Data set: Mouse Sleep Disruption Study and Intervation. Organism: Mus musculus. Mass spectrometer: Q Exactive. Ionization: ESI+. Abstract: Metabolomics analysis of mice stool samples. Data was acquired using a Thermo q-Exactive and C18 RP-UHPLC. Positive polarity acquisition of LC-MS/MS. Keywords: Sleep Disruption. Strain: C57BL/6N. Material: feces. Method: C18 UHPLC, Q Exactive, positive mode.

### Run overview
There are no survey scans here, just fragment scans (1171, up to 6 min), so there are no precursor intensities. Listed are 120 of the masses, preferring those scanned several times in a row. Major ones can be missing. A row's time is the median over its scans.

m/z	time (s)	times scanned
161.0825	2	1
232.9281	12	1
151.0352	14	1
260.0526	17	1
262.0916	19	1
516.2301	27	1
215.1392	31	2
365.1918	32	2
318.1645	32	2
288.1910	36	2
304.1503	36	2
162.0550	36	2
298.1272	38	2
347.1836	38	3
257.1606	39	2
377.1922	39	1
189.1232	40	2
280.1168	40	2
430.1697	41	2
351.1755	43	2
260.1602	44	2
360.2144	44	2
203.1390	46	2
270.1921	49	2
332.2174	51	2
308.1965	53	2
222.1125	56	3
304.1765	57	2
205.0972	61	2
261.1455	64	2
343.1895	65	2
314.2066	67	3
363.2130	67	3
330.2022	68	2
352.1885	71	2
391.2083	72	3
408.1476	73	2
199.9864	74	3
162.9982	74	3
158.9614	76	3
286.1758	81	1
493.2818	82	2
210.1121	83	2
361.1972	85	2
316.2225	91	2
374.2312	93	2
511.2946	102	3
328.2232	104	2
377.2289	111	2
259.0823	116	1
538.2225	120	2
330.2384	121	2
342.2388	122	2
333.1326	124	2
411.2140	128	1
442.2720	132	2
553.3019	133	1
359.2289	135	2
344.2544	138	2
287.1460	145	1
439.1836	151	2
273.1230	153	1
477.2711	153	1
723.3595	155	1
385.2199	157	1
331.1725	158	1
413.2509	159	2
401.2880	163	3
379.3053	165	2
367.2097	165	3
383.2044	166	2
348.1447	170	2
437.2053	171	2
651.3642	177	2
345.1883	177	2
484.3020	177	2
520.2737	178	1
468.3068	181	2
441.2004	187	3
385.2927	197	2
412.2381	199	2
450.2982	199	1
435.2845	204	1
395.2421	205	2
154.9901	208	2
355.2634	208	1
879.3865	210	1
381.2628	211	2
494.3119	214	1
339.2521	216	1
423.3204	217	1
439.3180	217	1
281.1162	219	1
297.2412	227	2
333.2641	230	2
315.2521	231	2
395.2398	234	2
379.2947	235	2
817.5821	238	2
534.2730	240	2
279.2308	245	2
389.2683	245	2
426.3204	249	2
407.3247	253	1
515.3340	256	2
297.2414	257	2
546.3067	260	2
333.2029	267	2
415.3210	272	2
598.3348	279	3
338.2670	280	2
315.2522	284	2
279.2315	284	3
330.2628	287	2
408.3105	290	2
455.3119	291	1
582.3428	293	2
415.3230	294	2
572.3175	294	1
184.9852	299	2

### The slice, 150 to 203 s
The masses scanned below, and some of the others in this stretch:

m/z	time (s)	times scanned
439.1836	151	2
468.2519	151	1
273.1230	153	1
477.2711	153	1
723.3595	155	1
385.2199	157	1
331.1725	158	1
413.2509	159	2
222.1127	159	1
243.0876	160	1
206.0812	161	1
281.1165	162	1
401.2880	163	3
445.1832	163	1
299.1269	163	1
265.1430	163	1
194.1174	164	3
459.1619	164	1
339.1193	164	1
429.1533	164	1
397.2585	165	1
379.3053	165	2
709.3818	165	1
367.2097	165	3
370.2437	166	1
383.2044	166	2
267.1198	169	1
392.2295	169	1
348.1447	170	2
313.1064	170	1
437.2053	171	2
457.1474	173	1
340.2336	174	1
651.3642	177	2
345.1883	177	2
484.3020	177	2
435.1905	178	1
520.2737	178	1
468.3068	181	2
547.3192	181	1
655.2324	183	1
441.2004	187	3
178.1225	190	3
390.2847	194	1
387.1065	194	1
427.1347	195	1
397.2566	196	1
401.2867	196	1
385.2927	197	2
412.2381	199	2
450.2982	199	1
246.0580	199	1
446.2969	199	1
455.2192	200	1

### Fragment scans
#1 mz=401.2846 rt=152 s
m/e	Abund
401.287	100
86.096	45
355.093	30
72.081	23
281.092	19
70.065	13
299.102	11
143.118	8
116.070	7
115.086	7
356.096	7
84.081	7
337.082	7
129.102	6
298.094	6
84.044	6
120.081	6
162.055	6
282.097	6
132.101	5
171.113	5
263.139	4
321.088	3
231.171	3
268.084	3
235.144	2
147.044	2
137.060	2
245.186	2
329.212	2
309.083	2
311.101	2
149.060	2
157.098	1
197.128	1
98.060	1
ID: Small ions: 120.081 C8H10N+, 116.070 C5H10NO2+, 115.086 C5H11N2O+, 86.096 C5H12N+, 84.081 C5H10N+, 84.044 C4H6NO+, 72.081 C4H10N+, 70.065 C4H8N+. Commonly read as 86.096 (leucine or isoleucine immonium), 84.081 (lysine or pipecolate immonium), 70.065 (proline immonium), though other structures fit. Formula: undetermined. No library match.

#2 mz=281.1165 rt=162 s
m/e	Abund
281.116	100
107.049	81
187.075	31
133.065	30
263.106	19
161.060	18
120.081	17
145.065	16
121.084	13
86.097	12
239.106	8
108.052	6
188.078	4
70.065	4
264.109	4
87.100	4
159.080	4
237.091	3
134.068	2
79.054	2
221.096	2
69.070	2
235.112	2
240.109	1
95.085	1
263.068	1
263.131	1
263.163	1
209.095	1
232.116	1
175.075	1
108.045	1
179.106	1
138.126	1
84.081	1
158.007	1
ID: Mass differences fit H2O to 263.106. Small ions: 120.081 C8H10N+, 86.097 C5H12N+. Commonly read as 120.081 (phenylalanine immonium), 86.097 (leucine or isoleucine immonium), though other structures fit. Formula: undetermined. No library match.

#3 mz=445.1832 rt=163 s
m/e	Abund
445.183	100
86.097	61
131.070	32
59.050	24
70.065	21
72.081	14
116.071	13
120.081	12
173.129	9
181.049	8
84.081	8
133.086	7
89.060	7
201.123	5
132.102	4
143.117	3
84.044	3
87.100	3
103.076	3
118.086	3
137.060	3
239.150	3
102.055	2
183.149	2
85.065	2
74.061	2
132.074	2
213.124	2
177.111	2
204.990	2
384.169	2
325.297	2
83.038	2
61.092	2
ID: Small ions: 120.081 C8H10N+, 116.071 C5H10NO2+, 89.060 C4H9O2+, 86.097 C5H12N+, 84.081 C5H10N+, 84.044 C4H6NO+, 72.081 C4H10N+, 70.065 C4H8N+, 59.050 C3H7O+. Commonly read as 120.081 (phenylalanine immonium), 86.097 (leucine or isoleucine immonium), 70.065 (proline immonium), though other structures fit. Ranked ion formulas (unconfirmed): C19H29N2O10+ 0.11. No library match.

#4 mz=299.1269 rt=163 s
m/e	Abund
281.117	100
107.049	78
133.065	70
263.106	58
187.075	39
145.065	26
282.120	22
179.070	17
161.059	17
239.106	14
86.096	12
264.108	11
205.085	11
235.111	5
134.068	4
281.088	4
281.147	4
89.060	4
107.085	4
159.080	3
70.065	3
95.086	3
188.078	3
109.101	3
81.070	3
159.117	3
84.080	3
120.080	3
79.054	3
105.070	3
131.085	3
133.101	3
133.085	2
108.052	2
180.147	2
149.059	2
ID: Mass differences fit H2O to 281.117, 2 H2O to 263.106, C2H4O2 to 239.106. Small ions: 86.096 C5H12N+. Ranked ion formulas (unconfirmed): C13H20ClN4O2+ 0.08. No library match.

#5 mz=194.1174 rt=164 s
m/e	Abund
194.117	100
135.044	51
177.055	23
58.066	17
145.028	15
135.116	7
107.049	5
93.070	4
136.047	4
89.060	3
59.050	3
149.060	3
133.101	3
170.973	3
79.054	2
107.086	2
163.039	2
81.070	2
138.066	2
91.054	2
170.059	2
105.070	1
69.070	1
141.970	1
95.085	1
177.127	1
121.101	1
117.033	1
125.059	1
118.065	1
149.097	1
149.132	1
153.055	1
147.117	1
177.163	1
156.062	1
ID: Ion formula probably C11H16NO2+. (p = 0.79).
Chance of each structure for C11H16NO2 [M]+: (4-carboxyphenyl)methyl-trimethylazanium, C[N+](C)(C)Cc1ccc(C(=O)O)cc1 16% | something else 84%
Fragment ions: 58.066 = C3H8N+ | 59.050 = C3H7O+ | 79.054 = C6H7+ | 81.070 = C6H9+ | 93.070 = C7H9+ | 107.049 = C7H7O+ | 107.086 = C8H11+ | 133.101 = C10H13+ | 135.044 = C8H7O2+ | 135.116 = C10H15+ | 149.060 = C9H9O2+ | 194.117 = precursor

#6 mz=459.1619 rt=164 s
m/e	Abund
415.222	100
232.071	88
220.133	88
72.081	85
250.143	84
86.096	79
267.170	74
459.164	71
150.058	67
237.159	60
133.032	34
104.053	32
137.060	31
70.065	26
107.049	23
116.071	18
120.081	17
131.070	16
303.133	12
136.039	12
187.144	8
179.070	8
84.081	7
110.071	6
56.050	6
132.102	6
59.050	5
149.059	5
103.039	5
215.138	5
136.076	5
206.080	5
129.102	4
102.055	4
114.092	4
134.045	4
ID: Small ions: 120.081 C8H10N+, 116.071 C5H10NO2+, 103.039 C4H7O3+, 86.096 C5H12N+, 84.081 C5H10N+, 72.081 C4H10N+, 70.065 C4H8N+, 59.050 C3H7O+, 56.050 C3H6N+. Commonly read as 120.081 (phenylalanine immonium), 86.096 (leucine or isoleucine immonium), 70.065 (proline immonium), though other structures fit. Formula: undetermined. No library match.

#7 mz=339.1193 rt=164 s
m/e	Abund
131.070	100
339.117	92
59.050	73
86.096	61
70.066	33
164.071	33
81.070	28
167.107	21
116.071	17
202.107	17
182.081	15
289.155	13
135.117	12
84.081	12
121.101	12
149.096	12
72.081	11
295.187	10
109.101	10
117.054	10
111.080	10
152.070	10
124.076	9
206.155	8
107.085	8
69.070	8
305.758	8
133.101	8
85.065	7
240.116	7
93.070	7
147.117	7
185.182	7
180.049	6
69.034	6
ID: Small ions: 147.117 C11H15+, 135.117 C10H15+, 133.101 C10H13+, 121.101 C9H13+, 117.054 C5H9O3+, 116.071 C5H10NO2+, 109.101 C8H13+, 107.085 C8H11+, 93.070 C7H9+, 86.096 C5H12N+, 84.081 C5H10N+, 81.070 C6H9+, 72.081 C4H10N+, 70.066 C4H8N+, 69.070 C5H9+, 59.050 C3H7O+. Commonly read as 86.096 (leucine or isoleucine immonium), 70.066 (proline immonium), though other structures fit. Ranked ion formulas (unconfirmed): C15H19N2O7+ 0.10. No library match.

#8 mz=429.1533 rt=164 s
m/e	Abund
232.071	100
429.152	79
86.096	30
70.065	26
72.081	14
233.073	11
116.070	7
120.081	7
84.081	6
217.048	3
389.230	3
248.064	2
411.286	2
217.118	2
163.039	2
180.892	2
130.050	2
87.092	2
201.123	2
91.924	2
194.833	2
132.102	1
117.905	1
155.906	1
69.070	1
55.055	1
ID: Small ions: 120.081 C8H10N+, 116.070 C5H10NO2+, 86.096 C5H12N+, 84.081 C5H10N+, 72.081 C4H10N+, 70.065 C4H8N+. Commonly read as 86.096 (leucine or isoleucine immonium), 70.065 (proline immonium), though other structures fit. Formula: undetermined. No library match.

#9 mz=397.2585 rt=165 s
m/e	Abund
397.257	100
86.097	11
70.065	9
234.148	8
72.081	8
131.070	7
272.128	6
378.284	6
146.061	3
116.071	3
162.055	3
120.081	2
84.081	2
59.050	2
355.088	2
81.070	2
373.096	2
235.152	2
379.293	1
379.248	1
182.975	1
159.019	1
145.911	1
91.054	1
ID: Mass differences fit H2O to 379.248. Small ions: 120.081 C8H10N+, 116.071 C5H10NO2+, 91.054 C7H7+, 86.097 C5H12N+, 84.081 C5H10N+, 81.070 C6H9+, 72.081 C4H10N+, 70.065 C4H8N+, 59.050 C3H7O+. Commonly read as 120.081 (phenylalanine immonium), 86.097 (leucine or isoleucine immonium), 84.081 (lysine or pipecolate immonium), though other structures fit. Ranked ion formulas (unconfirmed): C23H33N4O2+ 0.18. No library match.

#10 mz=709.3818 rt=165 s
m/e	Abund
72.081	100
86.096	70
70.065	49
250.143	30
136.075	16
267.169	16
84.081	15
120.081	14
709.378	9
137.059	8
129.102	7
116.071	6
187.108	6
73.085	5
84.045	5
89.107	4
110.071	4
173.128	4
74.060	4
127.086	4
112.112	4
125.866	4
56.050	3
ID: Small ions: 120.081 C8H10N+, 116.071 C5H10NO2+, 86.096 C5H12N+, 84.081 C5H10N+, 72.081 C4H10N+, 70.065 C4H8N+. Commonly read as 86.096 (leucine or isoleucine immonium), 84.081 (lysine or pipecolate immonium), 70.065 (proline immonium), though other structures fit. Formula: undetermined. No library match.

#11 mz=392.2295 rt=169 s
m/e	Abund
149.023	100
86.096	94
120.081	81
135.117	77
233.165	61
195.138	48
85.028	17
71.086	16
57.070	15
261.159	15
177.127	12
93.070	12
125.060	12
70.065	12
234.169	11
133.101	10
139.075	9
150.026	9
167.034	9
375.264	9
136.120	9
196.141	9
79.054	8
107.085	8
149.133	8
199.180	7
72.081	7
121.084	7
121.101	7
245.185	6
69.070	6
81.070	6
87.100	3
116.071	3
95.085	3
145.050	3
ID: Composition C18H34NO8+; not identified further. This scan alone may not settle the call. (p = 0.92).
Fragment ions: 57.070 = C4H9+ | 69.070 = C5H9+ | 71.086 = C5H11+ | 79.054 = C6H7+ | 81.070 = C6H9+ | 85.028 = C4H5O2+ | 93.070 = C7H9+ | 107.085 = C8H11+ | 121.101 = C9H13+ | 125.060 = C7H9O2+ | 133.101 = C10H13+ | 135.117 = C10H15+ | 139.075 = C8H11O2+ | 149.023 = C8H5O3+ | 149.133 = C11H17+ | 167.034 = C8H7O4+ | 177.127 = C12H17O+ | 195.138 = C12H19O2+

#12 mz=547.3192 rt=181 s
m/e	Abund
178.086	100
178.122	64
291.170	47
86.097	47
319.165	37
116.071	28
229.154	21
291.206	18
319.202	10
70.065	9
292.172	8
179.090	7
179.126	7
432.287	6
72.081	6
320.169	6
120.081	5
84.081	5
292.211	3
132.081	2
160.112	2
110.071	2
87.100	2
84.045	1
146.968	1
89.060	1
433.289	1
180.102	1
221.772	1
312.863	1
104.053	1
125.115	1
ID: Small ions: 120.081 C8H10N+, 116.071 C5H10NO2+, 86.097 C5H12N+, 72.081 C4H10N+, 70.065 C4H8N+. Commonly read as 86.097 (leucine or isoleucine immonium), though other structures fit. Ranked ion formulas (unconfirmed): C30H47N2O5S+ 0.21. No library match.

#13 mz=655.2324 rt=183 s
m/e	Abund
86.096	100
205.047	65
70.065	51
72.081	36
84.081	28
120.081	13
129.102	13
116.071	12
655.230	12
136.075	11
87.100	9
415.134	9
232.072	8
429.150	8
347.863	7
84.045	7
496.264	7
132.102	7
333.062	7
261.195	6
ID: Small ions: 120.081 C8H10N+, 116.071 C5H10NO2+, 86.096 C5H12N+, 84.081 C5H10N+, 84.045 C4H6NO+, 72.081 C4H10N+, 70.065 C4H8N+. Commonly read as 86.096 (leucine or isoleucine immonium), 84.081 (lysine or pipecolate immonium), 70.065 (proline immonium), though other structures fit. Formula: undetermined. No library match.

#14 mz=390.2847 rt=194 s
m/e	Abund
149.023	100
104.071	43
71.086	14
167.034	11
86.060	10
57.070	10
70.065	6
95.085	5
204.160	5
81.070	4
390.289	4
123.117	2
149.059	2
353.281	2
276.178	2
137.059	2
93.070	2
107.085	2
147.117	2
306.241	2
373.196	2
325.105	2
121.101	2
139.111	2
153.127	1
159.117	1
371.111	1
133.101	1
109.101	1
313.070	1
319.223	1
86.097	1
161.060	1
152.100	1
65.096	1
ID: Small ions: 104.071 C4H10NO2+, 95.085 C7H11+, 86.060 C4H8NO+, 71.086 C5H11+, 70.065 C4H8N+, 57.070 C4H9+. Formula: undetermined. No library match.

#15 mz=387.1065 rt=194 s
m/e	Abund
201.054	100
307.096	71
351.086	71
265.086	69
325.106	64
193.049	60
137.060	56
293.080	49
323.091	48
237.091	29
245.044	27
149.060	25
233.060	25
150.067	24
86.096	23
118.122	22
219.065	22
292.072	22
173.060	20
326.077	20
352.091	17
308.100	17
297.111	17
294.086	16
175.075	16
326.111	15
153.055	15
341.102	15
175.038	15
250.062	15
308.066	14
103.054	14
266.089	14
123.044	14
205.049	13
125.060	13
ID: Mass differences fit 2 H2O to 351.086, CH2O2 to 341.102, CH2O2 + H2O to 323.091. Small ions: 118.122 C6H16NO+, 103.054 C8H7+, 86.096 C5H12N+. Commonly read as 86.096 (leucine or isoleucine immonium), though other structures fit. Formula: undetermined. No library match.

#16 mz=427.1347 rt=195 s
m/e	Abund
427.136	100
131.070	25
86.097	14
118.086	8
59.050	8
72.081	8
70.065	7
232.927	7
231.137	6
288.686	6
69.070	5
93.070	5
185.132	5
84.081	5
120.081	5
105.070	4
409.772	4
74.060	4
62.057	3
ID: Small ions: 120.081 C8H10N+, 118.086 C5H12NO2+, 105.070 C8H9+, 93.070 C7H9+, 86.097 C5H12N+, 84.081 C5H10N+, 74.060 C3H8NO+, 72.081 C4H10N+, 70.065 C4H8N+, 69.070 C5H9+, 59.050 C3H7O+. Commonly read as 120.081 (phenylalanine immonium), 86.097 (leucine or isoleucine immonium), 84.081 (lysine or pipecolate immonium), though other structures fit. Ranked ion formulas (unconfirmed): C18H23N2O10+ 0.26. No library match.

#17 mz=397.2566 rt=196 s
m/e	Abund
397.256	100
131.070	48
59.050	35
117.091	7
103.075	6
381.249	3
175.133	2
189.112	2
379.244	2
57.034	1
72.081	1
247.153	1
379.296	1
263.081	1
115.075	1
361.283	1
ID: Likely formula C20H38O6 ([M+Na]+, ion C20H38NaO6+). Another ion of the same compound would help confirm this. (p = 0.73).
Fragment ions: 59.050 = C3H7O+ | 103.075 = C5H11O2+ | 117.091 = C6H13O2+ | 131.070 = C6H11O3+ | 175.133 = C9H19O3+ | 189.112 = C9H17O4+ | 397.256 = precursor

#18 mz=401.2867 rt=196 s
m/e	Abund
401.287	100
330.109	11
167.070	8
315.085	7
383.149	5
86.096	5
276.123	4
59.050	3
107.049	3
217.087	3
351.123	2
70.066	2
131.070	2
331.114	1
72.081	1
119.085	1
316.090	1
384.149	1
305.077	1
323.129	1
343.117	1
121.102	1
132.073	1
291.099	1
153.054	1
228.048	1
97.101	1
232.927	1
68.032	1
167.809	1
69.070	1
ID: Small ions: 121.102 C9H13+, 97.101 C7H13+, 86.096 C5H12N+, 72.081 C4H10N+, 70.066 C4H8N+, 69.070 C5H9+, 59.050 C3H7O+. Commonly read as 86.096 (leucine or isoleucine immonium), though other structures fit. Formula: undetermined. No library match.

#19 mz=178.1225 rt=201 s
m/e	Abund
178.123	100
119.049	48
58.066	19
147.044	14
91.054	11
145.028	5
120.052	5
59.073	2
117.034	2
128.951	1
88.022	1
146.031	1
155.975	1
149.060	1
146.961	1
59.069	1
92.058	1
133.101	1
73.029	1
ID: Likely formula C11H16NO ([M]+, ion C11H16NO+). (p = 0.71).
Chance of each structure for C11H16NO [M]+: (2-formylphenyl)methyl-trimethylazanium, C[N+](C)(C)Cc1ccccc1C=O 31% | trimethyl(phenacyl)azanium, C[N+](C)(C)CC(=O)c1ccccc1 18% | (3-formylphenyl)methyl-trimethylazanium, C[N+](C)(C)Cc1cccc(C=O)c1 11% | something else 40%
Fragment ions: 58.066 = C3H8N+ | 91.054 = C7H7+ | 119.049 = C8H7O+ | 178.123 = precursor

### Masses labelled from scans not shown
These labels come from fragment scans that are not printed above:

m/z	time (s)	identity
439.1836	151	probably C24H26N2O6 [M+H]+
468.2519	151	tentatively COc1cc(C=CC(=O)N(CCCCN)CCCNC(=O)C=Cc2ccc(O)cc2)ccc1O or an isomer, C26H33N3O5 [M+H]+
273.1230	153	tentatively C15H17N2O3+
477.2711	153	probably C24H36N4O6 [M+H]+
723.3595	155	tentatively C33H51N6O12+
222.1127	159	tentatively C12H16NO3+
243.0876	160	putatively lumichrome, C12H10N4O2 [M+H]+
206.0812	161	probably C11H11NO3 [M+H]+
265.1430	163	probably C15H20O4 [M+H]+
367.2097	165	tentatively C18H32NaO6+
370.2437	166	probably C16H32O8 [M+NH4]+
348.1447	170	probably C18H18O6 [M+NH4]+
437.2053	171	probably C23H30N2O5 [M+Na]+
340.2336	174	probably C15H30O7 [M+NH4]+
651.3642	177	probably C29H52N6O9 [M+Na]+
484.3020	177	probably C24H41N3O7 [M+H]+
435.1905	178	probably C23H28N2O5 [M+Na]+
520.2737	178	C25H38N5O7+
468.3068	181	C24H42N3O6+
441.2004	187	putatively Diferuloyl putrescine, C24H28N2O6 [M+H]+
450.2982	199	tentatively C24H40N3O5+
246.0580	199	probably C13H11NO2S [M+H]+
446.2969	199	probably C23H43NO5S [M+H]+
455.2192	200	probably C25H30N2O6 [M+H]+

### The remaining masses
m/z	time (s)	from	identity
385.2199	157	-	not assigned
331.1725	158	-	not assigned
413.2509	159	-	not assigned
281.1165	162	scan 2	not assigned
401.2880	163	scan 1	not assigned
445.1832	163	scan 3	not assigned
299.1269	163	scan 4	not assigned
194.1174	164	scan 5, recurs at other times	tentatively C11H16NO2+ (perhaps background, or a peak's tail)
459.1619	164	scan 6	not assigned
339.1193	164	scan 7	not assigned
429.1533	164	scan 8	not assigned
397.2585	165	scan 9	not assigned
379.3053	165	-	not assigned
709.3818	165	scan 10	not assigned
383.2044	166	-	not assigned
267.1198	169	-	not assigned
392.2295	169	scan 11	probably C18H34NO8+
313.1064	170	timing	probably [M+H-H2O]+ of the molecule that gives 348.1447 (C18H18O6)
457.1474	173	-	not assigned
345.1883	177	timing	probably [M+Na]+ of the molecule that gives 340.2336 (C15H30O7)
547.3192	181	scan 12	not assigned
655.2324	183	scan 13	not assigned
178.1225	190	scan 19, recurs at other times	probably C11H16NO [M]+ (perhaps background, or a peak's tail)
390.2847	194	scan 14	not assigned
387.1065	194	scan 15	not assigned
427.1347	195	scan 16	not assigned
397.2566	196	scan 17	probably C20H38O6 [M+Na]+
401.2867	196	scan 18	not assigned
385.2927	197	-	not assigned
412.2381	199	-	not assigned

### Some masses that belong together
- At 170 s, 2 masses probably come from one molecule, C18H18O6: 348.1447 [M+NH4]+ and 313.1064 [M+H-H2O]+.
- At 174 s, 2 masses probably come from one molecule, C15H30O7: 340.2336 [M+NH4]+ and 345.1883 [M+Na]+.